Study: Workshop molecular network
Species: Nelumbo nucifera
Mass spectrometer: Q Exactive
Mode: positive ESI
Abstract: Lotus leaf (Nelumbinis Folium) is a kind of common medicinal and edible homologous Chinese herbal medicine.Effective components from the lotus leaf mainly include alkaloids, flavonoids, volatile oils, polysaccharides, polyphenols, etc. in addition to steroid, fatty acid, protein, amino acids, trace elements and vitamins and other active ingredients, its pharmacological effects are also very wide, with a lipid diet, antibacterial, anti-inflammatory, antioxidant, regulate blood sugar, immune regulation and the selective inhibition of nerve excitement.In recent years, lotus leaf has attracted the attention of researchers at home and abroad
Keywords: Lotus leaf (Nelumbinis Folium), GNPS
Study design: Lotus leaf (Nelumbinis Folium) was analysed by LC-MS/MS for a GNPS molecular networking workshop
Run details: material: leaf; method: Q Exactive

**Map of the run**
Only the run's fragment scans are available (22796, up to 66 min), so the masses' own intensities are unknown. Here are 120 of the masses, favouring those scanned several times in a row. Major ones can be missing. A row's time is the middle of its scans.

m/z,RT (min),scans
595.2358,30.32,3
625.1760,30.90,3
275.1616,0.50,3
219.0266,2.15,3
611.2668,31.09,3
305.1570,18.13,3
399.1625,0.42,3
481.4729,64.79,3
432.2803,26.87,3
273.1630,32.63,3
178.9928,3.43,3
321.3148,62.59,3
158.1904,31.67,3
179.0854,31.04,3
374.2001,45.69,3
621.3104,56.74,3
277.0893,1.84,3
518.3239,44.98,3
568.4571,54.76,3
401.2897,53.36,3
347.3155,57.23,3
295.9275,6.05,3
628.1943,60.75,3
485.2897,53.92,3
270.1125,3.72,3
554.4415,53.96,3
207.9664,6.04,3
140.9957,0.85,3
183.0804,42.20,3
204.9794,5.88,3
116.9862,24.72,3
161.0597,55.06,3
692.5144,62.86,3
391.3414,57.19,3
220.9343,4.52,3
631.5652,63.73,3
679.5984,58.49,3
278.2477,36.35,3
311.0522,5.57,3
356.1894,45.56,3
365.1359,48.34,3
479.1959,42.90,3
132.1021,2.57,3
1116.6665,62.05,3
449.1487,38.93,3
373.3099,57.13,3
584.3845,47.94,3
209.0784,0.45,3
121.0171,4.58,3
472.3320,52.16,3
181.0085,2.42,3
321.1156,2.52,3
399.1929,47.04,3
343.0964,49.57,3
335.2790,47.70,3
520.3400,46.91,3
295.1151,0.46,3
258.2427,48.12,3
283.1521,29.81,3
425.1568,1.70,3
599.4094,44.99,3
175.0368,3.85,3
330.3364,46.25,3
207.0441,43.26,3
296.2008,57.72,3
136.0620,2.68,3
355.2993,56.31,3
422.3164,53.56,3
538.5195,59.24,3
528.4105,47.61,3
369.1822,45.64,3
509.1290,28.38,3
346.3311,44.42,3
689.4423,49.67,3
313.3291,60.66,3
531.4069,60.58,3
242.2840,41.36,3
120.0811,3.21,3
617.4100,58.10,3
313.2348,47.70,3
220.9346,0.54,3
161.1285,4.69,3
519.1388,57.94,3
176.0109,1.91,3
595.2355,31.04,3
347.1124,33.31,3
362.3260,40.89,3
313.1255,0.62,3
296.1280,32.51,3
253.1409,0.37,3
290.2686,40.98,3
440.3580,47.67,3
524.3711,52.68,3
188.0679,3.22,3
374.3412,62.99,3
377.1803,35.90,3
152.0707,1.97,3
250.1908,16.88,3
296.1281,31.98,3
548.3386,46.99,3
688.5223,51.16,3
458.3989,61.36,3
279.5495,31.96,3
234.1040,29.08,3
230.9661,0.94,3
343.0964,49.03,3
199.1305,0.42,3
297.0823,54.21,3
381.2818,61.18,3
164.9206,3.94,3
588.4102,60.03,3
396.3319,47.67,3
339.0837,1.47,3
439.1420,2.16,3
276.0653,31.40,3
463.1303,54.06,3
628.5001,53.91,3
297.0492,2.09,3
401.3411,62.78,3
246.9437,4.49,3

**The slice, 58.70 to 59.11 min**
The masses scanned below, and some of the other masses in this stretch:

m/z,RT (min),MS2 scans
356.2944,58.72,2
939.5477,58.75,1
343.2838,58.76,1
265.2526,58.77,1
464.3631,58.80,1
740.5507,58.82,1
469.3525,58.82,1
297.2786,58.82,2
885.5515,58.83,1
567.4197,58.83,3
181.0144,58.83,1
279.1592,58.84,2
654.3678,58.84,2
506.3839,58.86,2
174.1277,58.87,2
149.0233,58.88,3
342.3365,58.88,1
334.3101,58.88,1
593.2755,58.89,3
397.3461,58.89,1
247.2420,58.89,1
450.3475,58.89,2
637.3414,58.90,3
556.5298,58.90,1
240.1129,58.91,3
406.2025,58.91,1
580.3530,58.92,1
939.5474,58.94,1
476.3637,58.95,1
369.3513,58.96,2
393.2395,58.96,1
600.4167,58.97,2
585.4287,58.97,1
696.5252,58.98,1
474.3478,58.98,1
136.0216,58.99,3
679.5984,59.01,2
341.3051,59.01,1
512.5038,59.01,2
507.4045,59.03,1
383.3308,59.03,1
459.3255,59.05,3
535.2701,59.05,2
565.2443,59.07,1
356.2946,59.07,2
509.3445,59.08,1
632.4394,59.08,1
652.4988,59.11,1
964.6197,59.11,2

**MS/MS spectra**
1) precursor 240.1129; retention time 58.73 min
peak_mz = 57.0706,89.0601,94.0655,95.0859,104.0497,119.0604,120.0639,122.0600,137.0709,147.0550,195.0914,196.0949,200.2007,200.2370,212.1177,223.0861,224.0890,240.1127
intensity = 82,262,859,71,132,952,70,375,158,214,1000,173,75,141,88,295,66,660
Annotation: Composition C14H14N3O+; not identified further.
Peak formulas, by exact mass:
- 240.1127 = precursor
- 223.0861 = C14H11N2O+
- 212.1177 = C13H14N3+
- 195.0914 = C13H11N2+
- 147.0550 = C8H7N2O+
- 137.0709 = C7H9N2O+
- 122.0600 = C7H8NO+
- 119.0604 = C7H7N2+
- 104.0497 = C7H6N+
- 94.0655 = C6H8N+
- 57.0706 = C4H9+

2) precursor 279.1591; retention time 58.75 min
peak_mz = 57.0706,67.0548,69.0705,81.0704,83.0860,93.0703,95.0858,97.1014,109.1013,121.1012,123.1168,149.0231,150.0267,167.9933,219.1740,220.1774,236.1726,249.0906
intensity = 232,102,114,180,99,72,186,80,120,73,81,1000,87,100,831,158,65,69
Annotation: Likely formula C16H22O4 ([M+H]+, ion C16H23O4+). Class: Benzene and substituted derivatives.
Peak formulas, by exact mass:
- 149.0231 = C8H5O3+
- 123.1168 = C9H15+
- 121.1012 = C9H13+
- 109.1013 = C8H13+
- 97.1014 = C7H13+
- 95.0858 = C7H11+
- 93.0703 = C7H9+
- 83.0860 = C6H11+
- 81.0704 = C6H9+
- 69.0705 = C5H9+
- 67.0548 = C5H7+
- 57.0706 = C4H9+
Ranked candidates for C16H22O4 [M+H]+:
- Dibutyl phthalate, CCCCOC(=O)c1ccccc1C(=O)OCCCC 18%
- Diisobutyl phthalate, CC(C)COC(=O)c1ccccc1C(=O)OCC(C)C 6%
- MEHP, CCCCC(CC)COC(=O)c1ccccc1C(=O)O 3%
- not listed 73%

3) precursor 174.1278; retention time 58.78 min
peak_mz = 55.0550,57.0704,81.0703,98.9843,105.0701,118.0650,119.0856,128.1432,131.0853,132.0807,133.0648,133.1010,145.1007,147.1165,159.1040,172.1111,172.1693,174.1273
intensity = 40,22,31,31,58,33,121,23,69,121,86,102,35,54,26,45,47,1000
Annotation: Composition C12H16N+; not identified further.
Peak formulas, by exact mass:
- 174.1273 = precursor
- 159.1040 = C11H13N+•
- 147.1165 = C11H15+
- 145.1007 = C11H13+
- 133.1010 = C10H13+
- 132.0807 = C9H10N+
- 131.0853 = C10H11+
- 119.0856 = C9H11+
- 118.0650 = C8H8N+
- 105.0701 = C8H9+
- 81.0703 = C6H9+
- 57.0704 = C4H9+
- 55.0550 = C4H7+

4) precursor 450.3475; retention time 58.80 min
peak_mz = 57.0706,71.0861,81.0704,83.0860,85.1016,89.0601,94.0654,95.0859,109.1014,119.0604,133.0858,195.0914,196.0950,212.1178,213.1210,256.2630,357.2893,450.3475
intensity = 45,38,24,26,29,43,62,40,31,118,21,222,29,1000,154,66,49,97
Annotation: Likely formula C29H43N3O ([M+H]+, ion C29H44N3O+).
Peak formulas, by exact mass:
- 450.3475 = precursor
- 357.2893 = C23H37N2O+
- 256.2630 = C16H34NO+
- 212.1178 = C13H14N3+
- 195.0914 = C13H11N2+
- 119.0604 = C7H7N2+
- 95.0859 = C7H11+
- 94.0654 = C6H8N+
- 57.0706 = C4H9+
Ranked candidates for C29H43N3O [M+H]+:
- CCCCCCCCCCCCCCCC(=O)NC(=Nc1ccccc1)Nc1ccccc1 (in silico) 22%
- not listed 78%

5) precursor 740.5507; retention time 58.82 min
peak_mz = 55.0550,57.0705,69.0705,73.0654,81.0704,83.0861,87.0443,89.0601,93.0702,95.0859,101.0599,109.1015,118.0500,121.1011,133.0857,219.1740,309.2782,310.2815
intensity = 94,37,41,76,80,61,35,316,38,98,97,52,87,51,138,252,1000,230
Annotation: Likely formula C38H74O12 ([M+NH4]+, ion C38H78NO12+).
Peak formulas, by exact mass:
- 309.2782 = C20H37O2+
- 219.1740 = C15H23O+
- 133.0857 = C6H13O3+
- 121.1011 = C9H13+
- 109.1015 = C8H13+
- 101.0599 = C5H9O2+
- 95.0859 = C7H11+
- 89.0601 = C4H9O2+
- 83.0861 = C6H11+
- 81.0704 = C6H9+
- 73.0654 = C4H9O+
- 69.0705 = C5H9+
- 55.0550 = C4H7+
Ranked candidates for C38H74O12 [M+NH4]+:
- CCCCCCCCC=CCCCCCCCC(=O)OCCOCCOCCOCCOCCOCCOCCOCCOCCOCCO (in silico) 20%
- not listed 80%

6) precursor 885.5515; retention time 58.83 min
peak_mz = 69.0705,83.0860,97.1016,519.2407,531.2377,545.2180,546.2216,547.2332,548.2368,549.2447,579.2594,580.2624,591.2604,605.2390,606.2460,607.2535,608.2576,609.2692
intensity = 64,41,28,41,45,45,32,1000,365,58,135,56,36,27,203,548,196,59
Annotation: [M+H]+ of C55H72N4O6; a weak lead is Pheophytin-b, C=Cc1c(C)c2cc3nc(c4c5[nH]c(cc6nc(cc1[nH]2)C(C=O)=C6CC)c(C)c5C(=O)C4C(=O)OC)C(CCC(=O)OCC=C(C)CCCC(C)CCCC(C)CCCC(C)C)C3C or something close to it.

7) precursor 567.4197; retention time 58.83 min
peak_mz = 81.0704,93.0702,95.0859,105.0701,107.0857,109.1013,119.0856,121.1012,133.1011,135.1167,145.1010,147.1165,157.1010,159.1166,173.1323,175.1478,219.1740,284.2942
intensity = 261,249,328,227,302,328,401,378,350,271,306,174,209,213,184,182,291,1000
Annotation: Likely formula C40H54O2 ([M+H]+, ion C40H55O2+). Class: Prenol lipids.
Peak formulas, by exact mass:
- 219.1740 = C15H23O+
- 175.1478 = C13H19+
- 173.1323 = C13H17+
- 159.1166 = C12H15+
- 157.1010 = C12H13+
- 147.1165 = C11H15+
- 145.1010 = C11H13+
- 135.1167 = C10H15+
- 133.1011 = C10H13+
- 121.1012 = C9H13+
- 119.0856 = C9H11+
- 109.1013 = C8H13+
- 107.0857 = C8H11+
- 105.0701 = C8H9+
- 95.0859 = C7H11+
- 93.0702 = C7H9+
- 81.0704 = C6H9+

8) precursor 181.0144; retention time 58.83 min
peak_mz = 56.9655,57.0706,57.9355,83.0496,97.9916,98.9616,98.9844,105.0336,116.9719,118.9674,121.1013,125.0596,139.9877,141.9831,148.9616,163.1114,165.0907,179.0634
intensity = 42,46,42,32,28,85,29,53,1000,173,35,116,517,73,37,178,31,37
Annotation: Likely inorganic or metal-containing ion. This scan alone may not settle the call.

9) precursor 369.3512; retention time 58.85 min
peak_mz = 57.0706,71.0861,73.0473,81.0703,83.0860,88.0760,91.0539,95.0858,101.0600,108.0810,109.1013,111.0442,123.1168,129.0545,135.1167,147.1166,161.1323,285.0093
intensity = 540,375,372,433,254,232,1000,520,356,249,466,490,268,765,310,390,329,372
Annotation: By mass alone: 161.1323 C12H17+, 147.1166 C11H15+, 135.1167 C10H15+, 129.0545 C6H9O3+, 123.1168 C9H15+, 111.0442 C6H7O2+, 109.1013 C8H13+, 108.0810 C7H10N+, 101.0600 C5H9O2+, 95.0858 C7H11+, 91.0539 C7H7+, 88.0760 C4H10NO+, 83.0860 C6H11+, 81.0703 C6H9+, 71.0861 C5H11+. Often a marker: 91.0539 (benzyl or tropylium); isomers are possible. Formula: undetermined. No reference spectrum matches.

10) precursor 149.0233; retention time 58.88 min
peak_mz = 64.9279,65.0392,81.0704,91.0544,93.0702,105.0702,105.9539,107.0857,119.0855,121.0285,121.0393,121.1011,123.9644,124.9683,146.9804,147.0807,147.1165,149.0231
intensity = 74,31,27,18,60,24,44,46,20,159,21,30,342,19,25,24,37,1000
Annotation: Tentative composition C8H5O3+. Possibly formed in the source.

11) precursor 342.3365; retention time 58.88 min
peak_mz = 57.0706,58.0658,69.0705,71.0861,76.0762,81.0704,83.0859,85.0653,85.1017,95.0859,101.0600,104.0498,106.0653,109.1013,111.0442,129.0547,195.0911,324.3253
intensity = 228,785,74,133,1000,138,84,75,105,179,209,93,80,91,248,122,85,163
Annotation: Likely formula C21H43NO2 ([M+H]+, ion C21H44NO2+). Class: Fatty Acyls.
Peak formulas, by exact mass:
- 109.1013 = C8H13+
- 101.0600 = C5H9O2+
- 95.0859 = C7H11+
- 85.1017 = C6H13+
- 85.0653 = C5H9O+
- 83.0859 = C6H11+
- 81.0704 = C6H9+
- 76.0762 = C3H10NO+
- 71.0861 = C5H11+
- 69.0705 = C5H9+
- 58.0658 = C3H8N+
- 57.0706 = C4H9+
Ranked candidates for C21H43NO2 [M+H]+:
- N-(2-hydroxypropyl)octadecanamide, CCCCCCCCCCCCCCCCCC(=O)NCC(C)O 31%
- not listed 69%

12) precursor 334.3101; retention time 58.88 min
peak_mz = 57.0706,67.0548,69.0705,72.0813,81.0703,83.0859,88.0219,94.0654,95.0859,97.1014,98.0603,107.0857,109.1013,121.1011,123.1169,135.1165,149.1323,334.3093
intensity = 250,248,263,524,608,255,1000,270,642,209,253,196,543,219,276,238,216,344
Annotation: Composition C22H40NO+; not identified further.
Peak formulas, by exact mass:
- 334.3093 = precursor
- 149.1323 = C11H17+
- 135.1165 = C10H15+
- 123.1169 = C9H15+
- 121.1011 = C9H13+
- 109.1013 = C8H13+
- 107.0857 = C8H11+
- 98.0603 = C5H8NO+
- 97.1014 = C7H13+
- 95.0859 = C7H11+
- 94.0654 = C6H8N+
- 83.0859 = C6H11+
- 81.0703 = C6H9+
- 72.0813 = C4H10N+
- 69.0705 = C5H9+
- 67.0548 = C5H7+
- 57.0706 = C4H9+

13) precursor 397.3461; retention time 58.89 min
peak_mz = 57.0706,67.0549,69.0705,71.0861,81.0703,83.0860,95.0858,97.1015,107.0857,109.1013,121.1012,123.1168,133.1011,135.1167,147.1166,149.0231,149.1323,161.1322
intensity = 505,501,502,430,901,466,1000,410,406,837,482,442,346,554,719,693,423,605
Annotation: Composition C28H45O+; not identified further. Class: Steroids and steroid derivatives.
Peak formulas, by exact mass:
- 161.1322 = C12H17+
- 149.1323 = C11H17+
- 147.1166 = C11H15+
- 135.1167 = C10H15+
- 133.1011 = C10H13+
- 123.1168 = C9H15+
- 121.1012 = C9H13+
- 109.1013 = C8H13+
- 107.0857 = C8H11+
- 97.1015 = C7H13+
- 95.0858 = C7H11+
- 83.0860 = C6H11+
- 81.0703 = C6H9+
- 71.0861 = C5H11+
- 69.0705 = C5H9+
- 67.0549 = C5H7+
- 57.0706 = C4H9+
Ranked candidates for C28H44O [M+H]+:
- ergosta-5,7,24(28)-trien-3beta-ol, C=C(CCC(C)C1CCC2C3=CC=C4CC(O)CCC4(C)C3CCC21C)C(C)C 8%
- Vitamin D2, C=C1CCC(O)CC1=CC=C1CCCC2(C)C1CCC2C(C)C=CC(C)C(C)C 5%
- not listed 87%

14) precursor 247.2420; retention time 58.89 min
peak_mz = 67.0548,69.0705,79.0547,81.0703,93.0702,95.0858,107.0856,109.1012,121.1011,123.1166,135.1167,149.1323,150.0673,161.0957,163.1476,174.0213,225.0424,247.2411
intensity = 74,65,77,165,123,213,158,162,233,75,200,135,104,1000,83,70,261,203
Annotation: Composition C18H31+; not identified further.
Peak formulas, by exact mass:
- 247.2411 = precursor
- 163.1476 = C12H19+
- 149.1323 = C11H17+
- 135.1167 = C10H15+
- 123.1166 = C9H15+
- 121.1011 = C9H13+
- 109.1012 = C8H13+
- 107.0856 = C8H11+
- 95.0858 = C7H11+
- 93.0702 = C7H9+
- 81.0703 = C6H9+
- 79.0547 = C6H7+
- 69.0705 = C5H9+
- 67.0548 = C5H7+

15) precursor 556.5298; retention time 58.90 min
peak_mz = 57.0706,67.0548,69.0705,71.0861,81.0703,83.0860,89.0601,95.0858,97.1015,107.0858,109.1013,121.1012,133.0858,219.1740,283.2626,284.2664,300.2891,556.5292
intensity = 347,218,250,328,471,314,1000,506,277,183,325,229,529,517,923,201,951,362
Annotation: Tentative composition C34H70NO4+.
Peak formulas, by exact mass:
- 556.5292 = precursor
- 300.2891 = C18H38NO2+
- 283.2626 = C18H35O2+
- 219.1740 = C15H23O+
- 121.1012 = C9H13+
- 109.1013 = C8H13+
- 107.0858 = C8H11+
- 97.1015 = C7H13+
- 95.0858 = C7H11+
- 83.0860 = C6H11+
- 81.0703 = C6H9+
- 71.0861 = C5H11+
- 69.0705 = C5H9+
- 67.0548 = C5H7+
- 57.0706 = C4H9+

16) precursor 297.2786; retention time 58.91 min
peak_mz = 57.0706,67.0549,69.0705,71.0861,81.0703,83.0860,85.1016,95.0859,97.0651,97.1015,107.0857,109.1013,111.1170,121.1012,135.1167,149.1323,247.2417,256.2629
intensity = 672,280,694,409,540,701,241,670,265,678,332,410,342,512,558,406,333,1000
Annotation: Composition C19H37O2+; not identified further. Class: Fatty Acyls.
Peak formulas, by exact mass:
- 247.2417 = C18H31+
- 149.1323 = C11H17+
- 135.1167 = C10H15+
- 121.1012 = C9H13+
- 111.1170 = C8H15+
- 109.1013 = C8H13+
- 107.0857 = C8H11+
- 97.1015 = C7H13+
- 97.0651 = C6H9O+
- 95.0859 = C7H11+
- 85.1016 = C6H13+
- 83.0860 = C6H11+
- 81.0703 = C6H9+
- 71.0861 = C5H11+
- 69.0705 = C5H9+
- 67.0549 = C5H7+
- 57.0706 = C4H9+

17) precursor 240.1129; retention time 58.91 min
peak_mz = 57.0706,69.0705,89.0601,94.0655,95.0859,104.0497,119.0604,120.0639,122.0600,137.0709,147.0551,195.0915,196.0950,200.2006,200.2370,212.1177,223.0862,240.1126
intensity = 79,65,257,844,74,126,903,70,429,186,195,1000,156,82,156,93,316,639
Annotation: Composition C14H14N3O+; not identified further.
Peak formulas, by exact mass:
- 240.1126 = precursor
- 223.0862 = C14H11N2O+
- 212.1177 = C13H14N3+
- 195.0915 = C13H11N2+
- 147.0551 = C8H7N2O+
- 137.0709 = C7H9N2O+
- 122.0600 = C7H8NO+
- 119.0604 = C7H7N2+
- 104.0497 = C7H6N+
- 94.0655 = C6H8N+
- 69.0705 = C5H9+
- 57.0706 = C4H9+

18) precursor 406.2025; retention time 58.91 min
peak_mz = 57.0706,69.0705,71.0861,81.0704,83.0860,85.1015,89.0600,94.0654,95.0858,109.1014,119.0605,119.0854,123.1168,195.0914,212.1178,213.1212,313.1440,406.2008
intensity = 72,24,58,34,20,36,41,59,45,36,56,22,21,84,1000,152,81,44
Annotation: Composition C26H24N5+; not identified further. Class: Benzene and substituted derivatives.
Peak formulas, by exact mass:
- 406.2008 = precursor
- 212.1178 = C13H14N3+
- 195.0914 = C13H11N2+
- 119.0605 = C7H7N2+
- 95.0858 = C7H11+
- 94.0654 = C6H8N+
- 71.0861 = C5H11+
- 57.0706 = C4H9+

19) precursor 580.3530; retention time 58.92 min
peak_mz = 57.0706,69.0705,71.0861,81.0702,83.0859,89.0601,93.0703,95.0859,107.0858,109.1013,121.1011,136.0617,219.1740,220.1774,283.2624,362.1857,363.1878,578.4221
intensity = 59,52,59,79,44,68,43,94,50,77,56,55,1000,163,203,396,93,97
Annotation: By mass alone: 136.0617 C5H6N5+, 121.1011 C9H13+, 109.1013 C8H13+, 107.0858 C8H11+, 95.0859 C7H11+, 89.0601 C4H9O2+, 81.0702 C6H9+, 71.0861 C5H11+. Formula: undetermined. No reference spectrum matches.

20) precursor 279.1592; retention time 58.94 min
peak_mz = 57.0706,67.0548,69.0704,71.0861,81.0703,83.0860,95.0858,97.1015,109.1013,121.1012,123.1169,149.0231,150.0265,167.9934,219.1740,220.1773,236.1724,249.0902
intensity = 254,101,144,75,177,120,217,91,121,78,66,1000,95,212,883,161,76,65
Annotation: Likely formula C16H22O4 ([M+H]+, ion C16H23O4+). Class: Benzene and substituted derivatives.
Peak formulas, by exact mass:
- 149.0231 = C8H5O3+
- 123.1169 = C9H15+
- 121.1012 = C9H13+
- 109.1013 = C8H13+
- 97.1015 = C7H13+
- 95.0858 = C7H11+
- 83.0860 = C6H11+
- 81.0703 = C6H9+
- 71.0861 = C5H11+
- 69.0704 = C5H9+
- 67.0548 = C5H7+
- 57.0706 = C4H9+
Ranked candidates for C16H22O4 [M+H]+:
- Dibutyl phthalate, CCCCOC(=O)c1ccccc1C(=O)OCCCC 18%
- Diisobutyl phthalate, CC(C)COC(=O)c1ccccc1C(=O)OCC(C)C 6%
- MEHP, CCCCC(CC)COC(=O)c1ccccc1C(=O)O 3%
- not listed 73%

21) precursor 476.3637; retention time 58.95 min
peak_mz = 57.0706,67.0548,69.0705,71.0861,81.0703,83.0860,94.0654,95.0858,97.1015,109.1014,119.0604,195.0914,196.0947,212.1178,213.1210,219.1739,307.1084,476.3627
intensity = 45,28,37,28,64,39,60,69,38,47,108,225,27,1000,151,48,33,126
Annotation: Tentative composition C31H46N3O+.
Peak formulas, by exact mass:
- 476.3627 = precursor
- 219.1739 = C15H23O+
- 212.1178 = C13H14N3+
- 195.0914 = C13H11N2+
- 119.0604 = C7H7N2+
- 109.1014 = C8H13+
- 95.0858 = C7H11+
- 94.0654 = C6H8N+
- 81.0703 = C6H9+
- 57.0706 = C4H9+

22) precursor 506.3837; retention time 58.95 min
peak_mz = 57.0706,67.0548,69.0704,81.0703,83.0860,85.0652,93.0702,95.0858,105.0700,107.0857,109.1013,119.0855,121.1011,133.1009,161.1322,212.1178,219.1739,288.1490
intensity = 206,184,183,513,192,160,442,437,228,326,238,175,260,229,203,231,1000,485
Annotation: Likely formula C30H48O5 ([M+NH4]+, ion C30H52NO5+).
Peak formulas, by exact mass:
- 219.1739 = C15H23O+
- 161.1322 = C12H17+
- 133.1009 = C10H13+
- 121.1011 = C9H13+
- 119.0855 = C9H11+
- 109.1013 = C8H13+
- 107.0857 = C8H11+
- 105.0700 = C8H9+
- 95.0858 = C7H11+
- 93.0702 = C7H9+
- 85.0652 = C5H9O+
- 83.0860 = C6H11+
- 81.0703 = C6H9+
- 69.0704 = C5H9+
- 67.0548 = C5H7+
- 57.0706 = C4H9+

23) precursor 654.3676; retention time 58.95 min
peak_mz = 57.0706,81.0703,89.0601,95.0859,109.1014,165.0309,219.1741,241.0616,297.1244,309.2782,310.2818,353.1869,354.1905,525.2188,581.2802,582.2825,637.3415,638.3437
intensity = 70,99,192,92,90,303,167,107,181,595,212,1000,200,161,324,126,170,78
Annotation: Neutral losses: NH3 to 637.3415. By mass alone: 109.1014 C8H13+, 95.0859 C7H11+, 89.0601 C4H9O2+, 81.0703 C6H9+. Often a marker: 89.0601 (polyethylene glycol unit); isomers are possible. Formula: undetermined. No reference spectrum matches.

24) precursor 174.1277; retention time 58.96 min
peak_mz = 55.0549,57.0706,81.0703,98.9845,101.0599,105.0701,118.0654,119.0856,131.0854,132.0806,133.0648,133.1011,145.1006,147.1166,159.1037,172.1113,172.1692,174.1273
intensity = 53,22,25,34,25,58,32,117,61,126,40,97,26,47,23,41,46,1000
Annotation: Composition C12H16N+; not identified further.
Peak formulas, by exact mass:
- 174.1273 = precursor
- 159.1037 = C11H13N+•
- 147.1166 = C11H15+
- 145.1006 = C11H13+
- 133.1011 = C10H13+
- 132.0806 = C9H10N+
- 131.0854 = C10H11+
- 119.0856 = C9H11+
- 118.0654 = C8H8N+
- 105.0701 = C8H9+
- 81.0703 = C6H9+
- 57.0706 = C4H9+
- 55.0549 = C4H7+

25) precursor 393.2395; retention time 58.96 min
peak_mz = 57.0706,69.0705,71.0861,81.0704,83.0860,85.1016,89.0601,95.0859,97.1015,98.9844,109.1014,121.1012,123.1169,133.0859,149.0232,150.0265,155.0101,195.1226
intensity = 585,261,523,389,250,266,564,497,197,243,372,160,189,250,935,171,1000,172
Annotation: Tentative composition C19H38O6P+. This spectrum alone may not be enough to confirm it.
Peak formulas, by exact mass:
- 155.0101 = C3H8O5P+
- 149.0232 = C8H5O3+
- 133.0859 = C6H13O3+
- 123.1169 = C9H15+
- 121.1012 = C9H13+
- 109.1014 = C8H13+
- 98.9844 = H4O4P+
- 97.1015 = C7H13+
- 95.0859 = C7H11+
- 89.0601 = C4H9O2+
- 85.1016 = C6H13+
- 83.0860 = C6H11+
- 81.0704 = C6H9+
- 71.0861 = C5H11+
- 69.0705 = C5H9+
- 57.0706 = C4H9+
Ranked candidates for C19H37O6P [M+H]+:
- CPA(16:0/0:0), CCCCCCCCCCCCCCCC(=O)OCC1COP(=O)(O)O1 29%
- not listed 71%

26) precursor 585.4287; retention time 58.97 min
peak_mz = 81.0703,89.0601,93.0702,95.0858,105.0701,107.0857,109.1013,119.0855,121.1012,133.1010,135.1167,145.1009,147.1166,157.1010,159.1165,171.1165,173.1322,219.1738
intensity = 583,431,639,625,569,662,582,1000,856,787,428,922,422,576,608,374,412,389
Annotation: Tentative: Antheraxanthin (C40H56O3, [M+H]+), CC(C=CC=C(C)C=CC1=C(C)CC(O)CC1(C)C)=CC=CC=C(C)C=CC=C(C)C=CC12OC1(C)CC(O)CC2(C)C, or a close isomer. Class: Lipids and lipid-like molecules > Prenol lipids.
Peak formulas, by exact mass:
- 173.1322 = C13H17+
- 171.1165 = C13H15+
- 159.1165 = C12H15+
- 157.1010 = C12H13+
- 147.1166 = C11H15+
- 145.1009 = C11H13+
- 135.1167 = C10H15+
- 133.1010 = C10H13+
- 121.1012 = C9H13+
- 119.0855 = C9H11+
- 109.1013 = C8H13+
- 107.0857 = C8H11+
- 105.0701 = C8H9+
- 95.0858 = C7H11+
- 93.0702 = C7H9+

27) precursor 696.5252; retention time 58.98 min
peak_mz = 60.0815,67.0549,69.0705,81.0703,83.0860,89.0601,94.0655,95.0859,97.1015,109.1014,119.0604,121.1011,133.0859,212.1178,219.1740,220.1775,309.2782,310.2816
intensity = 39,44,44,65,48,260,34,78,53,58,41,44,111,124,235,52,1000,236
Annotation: [M+NH4]+ of C36H70O11; a weak lead is CCCCCCCCC=CCCCCCCCC(=O)OCCOCCOCCOCCOCCOCCOCCOCCOCCO or something close to it. Class: Fatty Acyls.
Peak formulas, by exact mass:
- 309.2782 = C20H37O2+
- 219.1740 = C15H23O+
- 133.0859 = C6H13O3+
- 121.1011 = C9H13+
- 109.1014 = C8H13+
- 97.1015 = C7H13+
- 95.0859 = C7H11+
- 89.0601 = C4H9O2+
- 83.0860 = C6H11+
- 81.0703 = C6H9+
- 69.0705 = C5H9+
- 67.0549 = C5H7+
Ranked candidates for C36H70O11 [M+NH4]+:
- CCCCCCCCC=CCCCCCCCC(=O)OCCOCCOCCOCCOCCOCCOCCOCCOCCO 37%
- not listed 63%

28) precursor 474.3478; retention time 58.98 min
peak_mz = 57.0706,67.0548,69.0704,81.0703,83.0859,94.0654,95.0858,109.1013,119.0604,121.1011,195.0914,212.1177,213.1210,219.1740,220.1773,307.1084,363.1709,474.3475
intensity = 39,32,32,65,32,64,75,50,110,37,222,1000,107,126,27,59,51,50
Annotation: By mass alone: 119.0604 C7H7N2+, 95.0858 C7H11+, 94.0654 C6H8N+, 81.0703 C6H9+. Formula: undetermined. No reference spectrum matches.

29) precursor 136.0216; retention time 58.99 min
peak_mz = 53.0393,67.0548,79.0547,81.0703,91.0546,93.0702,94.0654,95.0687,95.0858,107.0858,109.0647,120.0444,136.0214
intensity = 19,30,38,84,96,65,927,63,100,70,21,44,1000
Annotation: Tentative composition C7H6NS+. This spectrum alone may not be enough to confirm it.

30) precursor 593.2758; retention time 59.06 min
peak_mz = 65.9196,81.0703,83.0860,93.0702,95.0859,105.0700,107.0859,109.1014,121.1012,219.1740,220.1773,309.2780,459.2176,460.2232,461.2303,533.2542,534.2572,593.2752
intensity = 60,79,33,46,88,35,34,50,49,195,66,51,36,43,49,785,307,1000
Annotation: By mass alone: 121.1012 C9H13+, 109.1014 C8H13+, 95.0859 C7H11+, 93.0702 C7H9+, 81.0703 C6H9+. Formula: undetermined. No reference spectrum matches.

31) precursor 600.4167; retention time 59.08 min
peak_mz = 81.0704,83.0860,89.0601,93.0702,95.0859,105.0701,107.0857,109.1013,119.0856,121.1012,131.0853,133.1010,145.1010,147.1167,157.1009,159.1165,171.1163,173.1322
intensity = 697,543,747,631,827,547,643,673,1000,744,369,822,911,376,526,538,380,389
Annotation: By mass alone: 173.1322 C13H17+, 159.1165 C12H15+, 157.1009 C12H13+, 147.1167 C11H15+, 145.1010 C11H13+, 133.1010 C10H13+, 131.0853 C10H11+, 121.1012 C9H13+, 119.0856 C9H11+, 109.1013 C8H13+, 107.0857 C8H11+, 105.0701 C8H9+, 95.0859 C7H11+, 93.0702 C7H9+, 89.0601 C4H9O2+, 83.0860 C6H11+, 81.0704 C6H9+. Often a marker: 89.0601 (polyethylene glycol unit); isomers are possible. Formula: undetermined. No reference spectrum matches.

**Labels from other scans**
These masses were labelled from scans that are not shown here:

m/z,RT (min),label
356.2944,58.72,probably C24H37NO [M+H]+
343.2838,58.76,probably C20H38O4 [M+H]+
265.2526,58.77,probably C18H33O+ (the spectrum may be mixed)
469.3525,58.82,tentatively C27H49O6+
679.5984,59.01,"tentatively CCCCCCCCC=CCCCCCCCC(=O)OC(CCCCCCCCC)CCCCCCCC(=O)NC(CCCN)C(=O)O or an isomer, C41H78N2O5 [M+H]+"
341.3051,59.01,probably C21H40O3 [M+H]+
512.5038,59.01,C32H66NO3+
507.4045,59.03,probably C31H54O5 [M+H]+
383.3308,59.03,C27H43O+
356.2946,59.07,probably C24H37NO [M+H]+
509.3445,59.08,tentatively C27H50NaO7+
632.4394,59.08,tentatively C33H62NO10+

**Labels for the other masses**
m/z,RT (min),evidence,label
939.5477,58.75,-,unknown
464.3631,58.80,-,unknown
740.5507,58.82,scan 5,probably C38H74O12 [M+NH4]+
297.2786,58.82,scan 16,C19H37O2+
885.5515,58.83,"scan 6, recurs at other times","tentatively Pheophytin-b or an isomer, C55H72N4O6 [M+H]+ (perhaps background, or a peak's tail)"
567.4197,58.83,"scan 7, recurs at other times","probably C40H54O2 [M+H]+ (perhaps background, or a peak's tail)"
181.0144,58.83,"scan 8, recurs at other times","probably an inorganic or metal-containing ion (perhaps background, or a peak's tail)"
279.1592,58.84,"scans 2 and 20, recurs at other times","probably C16H22O4 [M+H]+ (perhaps background, or a peak's tail)"
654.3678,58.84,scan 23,unknown
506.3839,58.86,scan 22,probably C30H48O5 [M+NH4]+
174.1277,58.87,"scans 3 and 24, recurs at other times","C12H16N+ (perhaps background, or a peak's tail)"
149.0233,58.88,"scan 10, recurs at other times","tentatively C8H5O3+ (perhaps background, or a peak's tail)"
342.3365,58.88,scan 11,probably C21H43NO2 [M+H]+
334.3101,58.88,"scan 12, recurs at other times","C22H40NO+ (perhaps background, or a peak's tail)"
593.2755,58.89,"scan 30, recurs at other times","unknown (perhaps background, or a peak's tail)"
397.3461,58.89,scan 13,C28H45O+
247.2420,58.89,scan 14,C18H31+
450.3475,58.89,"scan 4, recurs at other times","probably C29H43N3O [M+H]+ (perhaps background, or a peak's tail)"
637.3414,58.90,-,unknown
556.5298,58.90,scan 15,tentatively C34H70NO4+
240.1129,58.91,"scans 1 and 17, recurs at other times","C14H14N3O+ (perhaps background, or a peak's tail)"
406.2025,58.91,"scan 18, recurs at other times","C26H24N5+ (perhaps background, or a peak's tail)"
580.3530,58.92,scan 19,unknown
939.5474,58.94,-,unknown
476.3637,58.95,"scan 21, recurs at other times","tentatively C31H46N3O+ (perhaps background, or a peak's tail)"
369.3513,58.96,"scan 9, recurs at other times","unknown (perhaps background, or a peak's tail)"
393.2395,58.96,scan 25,tentatively C19H38O6P+
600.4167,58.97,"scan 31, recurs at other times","unknown (perhaps background, or a peak's tail)"
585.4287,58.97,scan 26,"tentatively Antheraxanthin or an isomer, C40H56O3 [M+H]+"
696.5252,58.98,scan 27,"tentatively CCCCCCCCC=CCCCCCCCC(=O)OCCOCCOCCOCCOCCOCCOCCOCCOCCO or an isomer, C36H70O11 [M+NH4]+, usually a lab contaminant"
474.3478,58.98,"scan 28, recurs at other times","unknown (perhaps background, or a peak's tail)"
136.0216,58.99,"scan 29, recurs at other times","tentatively C7H6NS+ (perhaps background, or a peak's tail)"
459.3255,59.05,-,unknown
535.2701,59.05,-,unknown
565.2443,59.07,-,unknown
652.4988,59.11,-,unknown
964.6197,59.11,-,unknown